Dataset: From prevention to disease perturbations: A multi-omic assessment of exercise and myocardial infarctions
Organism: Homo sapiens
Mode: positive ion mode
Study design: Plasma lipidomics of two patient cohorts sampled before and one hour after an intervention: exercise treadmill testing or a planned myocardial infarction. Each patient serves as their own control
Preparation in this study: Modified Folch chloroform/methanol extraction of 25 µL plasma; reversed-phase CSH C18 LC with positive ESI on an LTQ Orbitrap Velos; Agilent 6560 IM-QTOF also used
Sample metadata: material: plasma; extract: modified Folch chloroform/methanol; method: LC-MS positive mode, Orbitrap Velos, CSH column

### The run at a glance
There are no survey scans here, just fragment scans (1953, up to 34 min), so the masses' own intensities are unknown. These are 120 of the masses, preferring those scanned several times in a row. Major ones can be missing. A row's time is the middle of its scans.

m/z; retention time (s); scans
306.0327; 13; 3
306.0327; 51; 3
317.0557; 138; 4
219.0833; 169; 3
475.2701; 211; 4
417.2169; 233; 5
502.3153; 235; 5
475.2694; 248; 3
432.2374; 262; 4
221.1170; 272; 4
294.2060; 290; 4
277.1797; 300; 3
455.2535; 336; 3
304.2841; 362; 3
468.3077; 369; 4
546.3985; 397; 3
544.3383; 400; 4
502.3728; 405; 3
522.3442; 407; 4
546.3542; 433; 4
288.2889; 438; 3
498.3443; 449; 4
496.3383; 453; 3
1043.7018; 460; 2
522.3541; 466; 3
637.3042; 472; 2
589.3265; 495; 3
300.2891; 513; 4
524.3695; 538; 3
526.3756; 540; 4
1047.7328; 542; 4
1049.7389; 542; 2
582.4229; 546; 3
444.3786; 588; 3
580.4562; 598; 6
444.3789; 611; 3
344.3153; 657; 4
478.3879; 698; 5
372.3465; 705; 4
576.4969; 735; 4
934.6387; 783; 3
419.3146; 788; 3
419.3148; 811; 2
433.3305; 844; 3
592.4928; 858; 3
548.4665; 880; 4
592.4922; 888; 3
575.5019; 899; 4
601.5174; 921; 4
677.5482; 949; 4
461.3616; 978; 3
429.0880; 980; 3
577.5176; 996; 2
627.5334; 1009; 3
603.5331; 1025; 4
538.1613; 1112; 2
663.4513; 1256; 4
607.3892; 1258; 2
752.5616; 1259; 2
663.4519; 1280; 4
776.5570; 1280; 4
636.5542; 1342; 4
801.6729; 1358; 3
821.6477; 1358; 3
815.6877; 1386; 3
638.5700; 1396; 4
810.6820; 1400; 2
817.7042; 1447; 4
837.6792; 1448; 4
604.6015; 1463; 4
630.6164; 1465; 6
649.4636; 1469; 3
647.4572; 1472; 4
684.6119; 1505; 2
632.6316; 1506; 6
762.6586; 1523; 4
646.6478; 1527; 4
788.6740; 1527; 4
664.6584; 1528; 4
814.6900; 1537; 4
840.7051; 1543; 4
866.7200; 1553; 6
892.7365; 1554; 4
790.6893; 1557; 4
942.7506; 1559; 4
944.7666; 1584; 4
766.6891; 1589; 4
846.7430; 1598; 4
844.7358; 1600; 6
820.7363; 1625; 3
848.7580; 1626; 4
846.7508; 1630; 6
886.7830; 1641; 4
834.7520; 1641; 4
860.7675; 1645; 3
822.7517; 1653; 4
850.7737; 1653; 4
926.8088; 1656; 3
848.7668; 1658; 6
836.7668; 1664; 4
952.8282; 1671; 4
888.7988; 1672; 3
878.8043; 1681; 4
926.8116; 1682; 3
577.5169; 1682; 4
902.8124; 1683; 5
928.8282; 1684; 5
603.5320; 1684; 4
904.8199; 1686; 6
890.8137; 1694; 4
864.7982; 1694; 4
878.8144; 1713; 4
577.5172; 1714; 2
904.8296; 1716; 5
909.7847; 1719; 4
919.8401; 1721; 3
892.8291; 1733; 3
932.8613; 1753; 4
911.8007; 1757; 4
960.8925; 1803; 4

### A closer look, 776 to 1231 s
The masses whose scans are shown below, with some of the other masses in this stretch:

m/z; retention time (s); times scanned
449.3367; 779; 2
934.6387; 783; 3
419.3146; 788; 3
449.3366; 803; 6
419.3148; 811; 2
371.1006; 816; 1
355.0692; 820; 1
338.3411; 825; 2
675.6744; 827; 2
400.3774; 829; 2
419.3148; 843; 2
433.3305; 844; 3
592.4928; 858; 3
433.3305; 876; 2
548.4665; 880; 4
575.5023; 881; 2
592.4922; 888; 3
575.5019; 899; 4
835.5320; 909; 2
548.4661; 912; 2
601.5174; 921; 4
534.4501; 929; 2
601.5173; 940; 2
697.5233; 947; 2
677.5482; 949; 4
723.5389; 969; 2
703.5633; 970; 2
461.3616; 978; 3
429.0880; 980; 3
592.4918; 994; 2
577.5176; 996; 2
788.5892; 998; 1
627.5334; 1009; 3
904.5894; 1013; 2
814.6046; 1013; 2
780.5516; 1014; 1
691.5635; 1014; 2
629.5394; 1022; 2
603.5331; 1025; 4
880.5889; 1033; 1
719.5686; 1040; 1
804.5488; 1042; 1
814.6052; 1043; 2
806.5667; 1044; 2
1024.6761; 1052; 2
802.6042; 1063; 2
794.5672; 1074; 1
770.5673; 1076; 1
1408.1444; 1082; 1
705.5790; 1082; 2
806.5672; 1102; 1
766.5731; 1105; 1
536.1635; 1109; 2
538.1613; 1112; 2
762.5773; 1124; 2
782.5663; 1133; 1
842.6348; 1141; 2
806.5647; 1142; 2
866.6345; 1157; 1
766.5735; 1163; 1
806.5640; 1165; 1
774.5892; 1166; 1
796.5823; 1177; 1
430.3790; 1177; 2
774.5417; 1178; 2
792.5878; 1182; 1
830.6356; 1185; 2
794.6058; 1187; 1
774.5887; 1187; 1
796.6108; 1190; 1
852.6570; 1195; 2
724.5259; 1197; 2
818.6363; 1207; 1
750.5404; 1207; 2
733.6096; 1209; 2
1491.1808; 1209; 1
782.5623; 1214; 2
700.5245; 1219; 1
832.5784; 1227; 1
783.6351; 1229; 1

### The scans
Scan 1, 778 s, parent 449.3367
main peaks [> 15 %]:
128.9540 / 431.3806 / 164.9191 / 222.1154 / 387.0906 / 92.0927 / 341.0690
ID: Ion formula C26H45N2O4+; adduct and structure open. A better scan would help confirm this.

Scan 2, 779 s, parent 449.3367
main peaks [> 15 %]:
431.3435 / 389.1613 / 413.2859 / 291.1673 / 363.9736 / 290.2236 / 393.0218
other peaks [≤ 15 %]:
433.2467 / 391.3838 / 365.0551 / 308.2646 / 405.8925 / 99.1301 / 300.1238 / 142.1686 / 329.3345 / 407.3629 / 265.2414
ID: Ion formula probably C26H45N2O4+. A better scan would help confirm this. Much of the strong signal is not assigned to this ion.

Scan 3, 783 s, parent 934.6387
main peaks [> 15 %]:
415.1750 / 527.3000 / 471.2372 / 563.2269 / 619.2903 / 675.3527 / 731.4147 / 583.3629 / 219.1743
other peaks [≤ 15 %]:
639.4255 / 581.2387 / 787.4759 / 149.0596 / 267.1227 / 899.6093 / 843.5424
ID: Assigned ions: 527.3000 C31H43O7+, 415.1750 C23H27O7+. [M+NH4]+ of C56H84O10; best candidate, uncertain: CC(C)(C)c1cc(CCC(=O)OCC(CO)(COC(=O)CCc2cc(C(C)(C)C)c(O)c(C(C)(C)C)c2)COC(=O)CCc2cc(C(C)(C)C)c(O)c(C(C)(C)C)c2)cc(C(C)(C)C)c1O. Confidence 0.70.
Possible structures for C56H84O10 [M+NH4]+ (probability):
- CC(C)(C)c1cc(CCC(=O)OCC(CO)(COC(=O)CCc2cc(C(C)(C)C)c(O)c(C(C)(C)C)c2)COC(=O)CCc2cc(C(C)(C)C)c(O)c(C(C)(C)C)c2)cc(C(C)(C)C)c1O 70%
- none of these 30%

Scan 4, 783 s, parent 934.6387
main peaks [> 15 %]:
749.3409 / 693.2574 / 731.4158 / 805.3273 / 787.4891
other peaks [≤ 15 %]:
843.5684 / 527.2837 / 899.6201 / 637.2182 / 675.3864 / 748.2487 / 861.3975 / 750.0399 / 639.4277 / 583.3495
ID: Ion formula probably C56H88NO10+. A better scan would help confirm this. Much of the strong signal is not assigned to this ion.

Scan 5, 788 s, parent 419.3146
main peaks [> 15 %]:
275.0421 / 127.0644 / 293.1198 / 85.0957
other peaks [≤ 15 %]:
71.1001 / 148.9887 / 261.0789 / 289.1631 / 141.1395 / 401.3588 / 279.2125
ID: Ion formula probably C26H43O4+. A better scan would help confirm this. Much of the strong signal is not assigned to this ion.

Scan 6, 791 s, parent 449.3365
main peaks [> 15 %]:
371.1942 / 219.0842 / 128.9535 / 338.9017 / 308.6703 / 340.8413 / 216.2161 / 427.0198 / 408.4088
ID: Ion formula probably C26H45N2O4+. A better scan would help confirm this.

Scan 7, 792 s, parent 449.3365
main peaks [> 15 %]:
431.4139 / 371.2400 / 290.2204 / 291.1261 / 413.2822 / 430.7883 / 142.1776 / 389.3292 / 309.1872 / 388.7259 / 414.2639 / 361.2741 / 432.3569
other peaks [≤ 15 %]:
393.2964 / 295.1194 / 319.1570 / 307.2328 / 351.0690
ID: Ion formula probably C26H45N2O4+. A better scan would help confirm this. Much of the strong signal is not assigned to this ion.

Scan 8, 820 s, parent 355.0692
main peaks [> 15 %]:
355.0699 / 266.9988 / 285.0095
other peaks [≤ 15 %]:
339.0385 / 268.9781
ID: Likely siloxane background ion. Confidence 0.95.

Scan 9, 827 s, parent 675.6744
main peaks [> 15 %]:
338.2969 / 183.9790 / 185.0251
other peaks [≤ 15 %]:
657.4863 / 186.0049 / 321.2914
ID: Ion formula C44H87N2O2+; adduct and structure open. Another ion of the same compound would help confirm this.

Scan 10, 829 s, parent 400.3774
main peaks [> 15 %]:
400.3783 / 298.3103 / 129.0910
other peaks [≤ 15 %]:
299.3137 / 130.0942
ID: Peaks explained: 298.3103 C19H40NO+, 129.0910 C7H13O2+. Ion formula probably C24H50NO3+. Confidence 0.69.

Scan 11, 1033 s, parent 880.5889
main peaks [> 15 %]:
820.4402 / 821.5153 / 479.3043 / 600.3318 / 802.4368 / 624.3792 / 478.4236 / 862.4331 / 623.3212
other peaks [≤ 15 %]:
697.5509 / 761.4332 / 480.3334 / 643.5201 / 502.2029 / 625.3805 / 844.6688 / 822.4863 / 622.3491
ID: Mass differences fit C3H9N to 821.5153. Fragments: 821.5153 C42H78O13P+, 478.4236 C30H56NO3+. Ion formula probably C45H87NO13P+.

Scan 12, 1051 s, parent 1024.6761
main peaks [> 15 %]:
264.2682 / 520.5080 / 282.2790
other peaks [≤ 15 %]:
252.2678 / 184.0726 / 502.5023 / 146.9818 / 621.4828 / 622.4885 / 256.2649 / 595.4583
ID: Fragment formulas: 282.2790 C18H36NO+, 264.2682 C18H34N+. Likely formula C52H97NO18 ([M+H]+, ion C52H98NO18+). Confidence 0.96.
Possible structures for C52H97NO18 [M+H]+ (probability):
- CCCCCCCCCCCCCC=CC(O)C(COC1OC(CO)C(OC2OC(CO)C(OC3OC(CO)C(O)C(O)C3O)C(O)C2O)C(O)C1O)NC(=O)CCCCCCCCCCCCCCC 29%
- iGb3Cer d18:1/16:0, CCCCCCCCCCCCCC=CC(O)C(COC1OC(CO)C(OC2OC(CO)C(O)C(OC3OC(CO)C(O)C(O)C3O)C2O)C(O)C1O)NC(=O)CCCCCCCCCCCCCCC 9%
- CCCCCCCCCCCCCC=CC(O)C(COC1OC(COC2OC(COC3OC(CO)C(O)C(O)C3O)C(O)C(O)C2O)C(O)C(O)C1O)NC(=O)CCCCCCCCCCCCCCC 5%
- none of these 57%

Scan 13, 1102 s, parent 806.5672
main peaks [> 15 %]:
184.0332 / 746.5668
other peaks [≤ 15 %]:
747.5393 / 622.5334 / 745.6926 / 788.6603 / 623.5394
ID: Ion formula probably C46H81NO8P+.

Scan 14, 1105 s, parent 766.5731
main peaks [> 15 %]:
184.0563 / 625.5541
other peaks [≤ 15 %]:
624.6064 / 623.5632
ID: Mass differences fit C2H8NO4P to 625.5541. Assigned ions: 625.5541 C42H73O3+, 624.6064 C43H78NO+. Ion formula probably C44H81NO7P+.

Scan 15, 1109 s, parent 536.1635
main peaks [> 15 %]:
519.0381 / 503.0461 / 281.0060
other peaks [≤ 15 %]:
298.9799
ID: Likely siloxane background ion. A better scan would help confirm this. Confidence 0.93.

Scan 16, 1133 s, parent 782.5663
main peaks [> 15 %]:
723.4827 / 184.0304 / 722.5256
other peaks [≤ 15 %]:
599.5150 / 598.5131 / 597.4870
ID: Ion formula probably C44H81NO8P+.

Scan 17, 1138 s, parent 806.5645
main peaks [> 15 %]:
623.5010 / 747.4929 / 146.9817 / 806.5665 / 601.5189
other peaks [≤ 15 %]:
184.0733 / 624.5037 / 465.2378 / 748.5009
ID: Mass differences fit C3H9N to 747.4929. Assigned ions: 747.4929 C41H73NaO8P+, 601.5189 C39H69O4+, 146.9817 C2H5NaO4P+. Likely the lipid PC 36:3 (C44H82NO8P, [M+Na]+). Confidence 0.84.

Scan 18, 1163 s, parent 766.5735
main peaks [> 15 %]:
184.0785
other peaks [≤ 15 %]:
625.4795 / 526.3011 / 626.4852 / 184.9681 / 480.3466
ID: Ion formula probably C44H81NO7P+. A better scan would help confirm this. Much of the strong signal is not assigned to this ion.

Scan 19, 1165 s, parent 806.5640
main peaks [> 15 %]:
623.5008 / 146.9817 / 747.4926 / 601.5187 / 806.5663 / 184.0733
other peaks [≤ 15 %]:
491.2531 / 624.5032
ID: Mass differences fit C3H9N to 747.4926. Peaks explained: 747.4926 C41H73NaO8P+, 146.9817 C2H5NaO4P+. Ion formula probably C44H82NNaO8P+. Confidence 0.74. Class: Glycerophospholipids.

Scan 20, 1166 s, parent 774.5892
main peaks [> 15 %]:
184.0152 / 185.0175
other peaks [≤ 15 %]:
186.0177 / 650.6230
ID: Ion formula probably C43H83NO8P+.

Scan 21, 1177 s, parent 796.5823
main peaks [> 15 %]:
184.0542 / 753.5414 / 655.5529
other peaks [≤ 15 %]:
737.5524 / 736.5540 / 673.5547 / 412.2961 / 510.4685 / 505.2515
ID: Ion formula probably C45H83NO8P+. A better scan would help confirm this. Much of the strong signal is not assigned to this ion.

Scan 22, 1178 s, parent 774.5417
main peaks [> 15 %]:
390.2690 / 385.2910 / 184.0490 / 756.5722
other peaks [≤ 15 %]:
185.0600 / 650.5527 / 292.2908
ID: Ion formula probably C45H77NO7P+. Confidence 0.85. Class: Glycerophospholipids. A better scan would help confirm this.

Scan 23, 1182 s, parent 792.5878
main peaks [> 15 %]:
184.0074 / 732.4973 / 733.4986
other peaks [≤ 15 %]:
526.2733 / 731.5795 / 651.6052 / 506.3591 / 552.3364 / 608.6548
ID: Ion formula probably C46H83NO7P+. A better scan would help confirm this.

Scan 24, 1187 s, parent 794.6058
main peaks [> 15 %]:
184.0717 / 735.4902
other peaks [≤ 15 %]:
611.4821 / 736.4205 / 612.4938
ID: ether phosphatidylcholine; PC O-38:5; C46H84NO7P; [M+H]+.

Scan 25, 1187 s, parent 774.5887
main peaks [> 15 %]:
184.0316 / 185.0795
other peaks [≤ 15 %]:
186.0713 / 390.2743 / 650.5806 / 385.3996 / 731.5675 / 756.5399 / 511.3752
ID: Ion formula probably C46H80NO8+. A better scan would help confirm this.

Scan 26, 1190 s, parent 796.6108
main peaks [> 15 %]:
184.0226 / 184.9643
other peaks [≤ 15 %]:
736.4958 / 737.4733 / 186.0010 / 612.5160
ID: Ion formula probably C46H85NO7P+. The selected precursor is its M+2 isotope peak.

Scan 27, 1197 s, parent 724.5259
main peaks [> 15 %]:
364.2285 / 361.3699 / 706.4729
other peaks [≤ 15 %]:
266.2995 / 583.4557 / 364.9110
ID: Ion formula probably C41H75NO7P+. A better scan would help confirm this.

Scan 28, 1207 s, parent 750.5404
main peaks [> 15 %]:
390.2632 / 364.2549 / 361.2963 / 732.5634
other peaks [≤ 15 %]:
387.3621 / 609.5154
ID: Likely the lipid PE O-38:6 (C43H76NO7P, [M+H]+). A better scan would help confirm this. Confidence 0.73.

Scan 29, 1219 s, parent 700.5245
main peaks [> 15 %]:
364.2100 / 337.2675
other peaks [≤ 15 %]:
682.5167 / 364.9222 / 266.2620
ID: Mass differences fit H2O to 682.5167. Ion formula probably C39H75NO7P+.

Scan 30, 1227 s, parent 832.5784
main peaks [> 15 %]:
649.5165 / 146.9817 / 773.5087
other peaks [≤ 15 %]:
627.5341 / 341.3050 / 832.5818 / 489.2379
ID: Mass differences fit C3H9N to 773.5087. A weak lead: PC 38:4, C46H84NO8P, [M+Na]+. Confidence 0.50.

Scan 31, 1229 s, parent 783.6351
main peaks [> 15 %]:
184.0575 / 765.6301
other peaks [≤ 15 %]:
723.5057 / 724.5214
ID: Ion formula C45H88N2O6P+; adduct and structure open. A better scan would help confirm this. Much of the strong signal is not assigned to this ion.

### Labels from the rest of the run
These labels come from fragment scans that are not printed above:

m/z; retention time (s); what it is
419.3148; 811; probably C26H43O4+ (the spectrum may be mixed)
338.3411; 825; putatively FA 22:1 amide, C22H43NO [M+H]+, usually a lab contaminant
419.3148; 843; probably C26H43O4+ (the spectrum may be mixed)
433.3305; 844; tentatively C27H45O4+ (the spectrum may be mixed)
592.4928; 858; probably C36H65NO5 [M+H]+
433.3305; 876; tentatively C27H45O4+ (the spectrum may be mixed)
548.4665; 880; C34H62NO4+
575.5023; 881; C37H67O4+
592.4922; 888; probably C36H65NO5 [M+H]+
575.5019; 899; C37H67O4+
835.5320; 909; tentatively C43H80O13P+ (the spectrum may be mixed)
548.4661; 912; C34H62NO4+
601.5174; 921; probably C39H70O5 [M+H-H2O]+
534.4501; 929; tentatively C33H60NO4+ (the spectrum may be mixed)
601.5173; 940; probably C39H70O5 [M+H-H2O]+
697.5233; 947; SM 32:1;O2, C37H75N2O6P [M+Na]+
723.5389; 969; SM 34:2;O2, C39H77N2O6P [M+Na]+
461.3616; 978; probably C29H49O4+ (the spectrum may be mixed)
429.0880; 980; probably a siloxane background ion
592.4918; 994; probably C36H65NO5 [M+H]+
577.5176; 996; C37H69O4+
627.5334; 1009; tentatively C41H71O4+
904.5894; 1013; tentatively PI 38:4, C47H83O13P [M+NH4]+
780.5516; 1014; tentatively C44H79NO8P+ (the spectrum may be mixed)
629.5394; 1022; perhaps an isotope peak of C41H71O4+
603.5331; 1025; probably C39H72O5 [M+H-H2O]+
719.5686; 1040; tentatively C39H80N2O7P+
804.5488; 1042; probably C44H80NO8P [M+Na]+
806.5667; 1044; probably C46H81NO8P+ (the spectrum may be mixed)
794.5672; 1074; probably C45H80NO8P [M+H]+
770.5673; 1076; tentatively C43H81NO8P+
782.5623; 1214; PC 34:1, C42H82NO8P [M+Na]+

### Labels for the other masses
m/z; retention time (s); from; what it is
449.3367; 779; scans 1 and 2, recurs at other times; probably C26H45N2O4+ (perhaps background, or a peak's tail)
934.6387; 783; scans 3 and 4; tentatively CC(C)(C)c1cc(CCC(=O)OCC(CO)(COC(=O)CCc2cc(C(C)(C)C)c(O)c(C(C)(C)C)c2)COC(=O)CCc2cc(C(C)(C)C)c(O)c(C(C)(C)C)c2)cc(C(C)(C)C)c1O, C56H84O10 [M+NH4]+, usually a lab contaminant
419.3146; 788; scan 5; tentatively C26H43O4+ (the spectrum may be mixed)
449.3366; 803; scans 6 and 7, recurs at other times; tentatively C26H45N2O4+ (perhaps background, or a peak's tail)
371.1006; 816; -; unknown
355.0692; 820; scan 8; probably a siloxane background ion
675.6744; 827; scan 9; probably C44H87N2O2+
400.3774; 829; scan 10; tentatively C24H50NO3+
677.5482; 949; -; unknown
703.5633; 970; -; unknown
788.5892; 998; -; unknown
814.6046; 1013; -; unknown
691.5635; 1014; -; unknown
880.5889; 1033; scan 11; tentatively C45H87NO13P+
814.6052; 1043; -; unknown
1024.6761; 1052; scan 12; probably C52H97NO18 [M+H]+
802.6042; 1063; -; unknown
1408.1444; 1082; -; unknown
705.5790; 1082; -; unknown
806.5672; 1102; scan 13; tentatively C46H81NO8P+
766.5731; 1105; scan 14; tentatively C44H81NO7P+
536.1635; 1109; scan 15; probably a siloxane background ion
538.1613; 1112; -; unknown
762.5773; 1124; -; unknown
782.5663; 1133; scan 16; tentatively C44H81NO8P+
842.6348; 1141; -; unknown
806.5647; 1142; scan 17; likely PC 36:3, C44H82NO8P [M+Na]+
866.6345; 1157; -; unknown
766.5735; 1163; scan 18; tentatively C44H81NO7P+ (the spectrum may be mixed)
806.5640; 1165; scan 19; tentatively C44H82NNaO8P+
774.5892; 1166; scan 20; perhaps an isotope peak of C43H83NO8P+
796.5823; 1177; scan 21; tentatively C45H83NO8P+ (the spectrum may be mixed)
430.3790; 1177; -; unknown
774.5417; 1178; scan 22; tentatively C45H77NO7P+
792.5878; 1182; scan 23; tentatively C46H83NO7P+
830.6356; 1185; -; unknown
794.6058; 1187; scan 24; PC O-38:5, C46H84NO7P [M+H]+
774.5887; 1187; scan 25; tentatively C46H80NO8+
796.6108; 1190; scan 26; perhaps an isotope peak of C46H85NO7P+
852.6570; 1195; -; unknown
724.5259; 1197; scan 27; tentatively C41H75NO7P+
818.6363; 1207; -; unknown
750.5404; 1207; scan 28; likely PE O-38:6, C43H76NO7P [M+H]+
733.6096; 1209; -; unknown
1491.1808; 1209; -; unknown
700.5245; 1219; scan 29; tentatively C39H75NO7P+
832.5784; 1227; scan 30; tentatively PC 38:4, C46H84NO8P [M+Na]+
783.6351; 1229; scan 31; probably C45H88N2O6P+ (the spectrum may be mixed)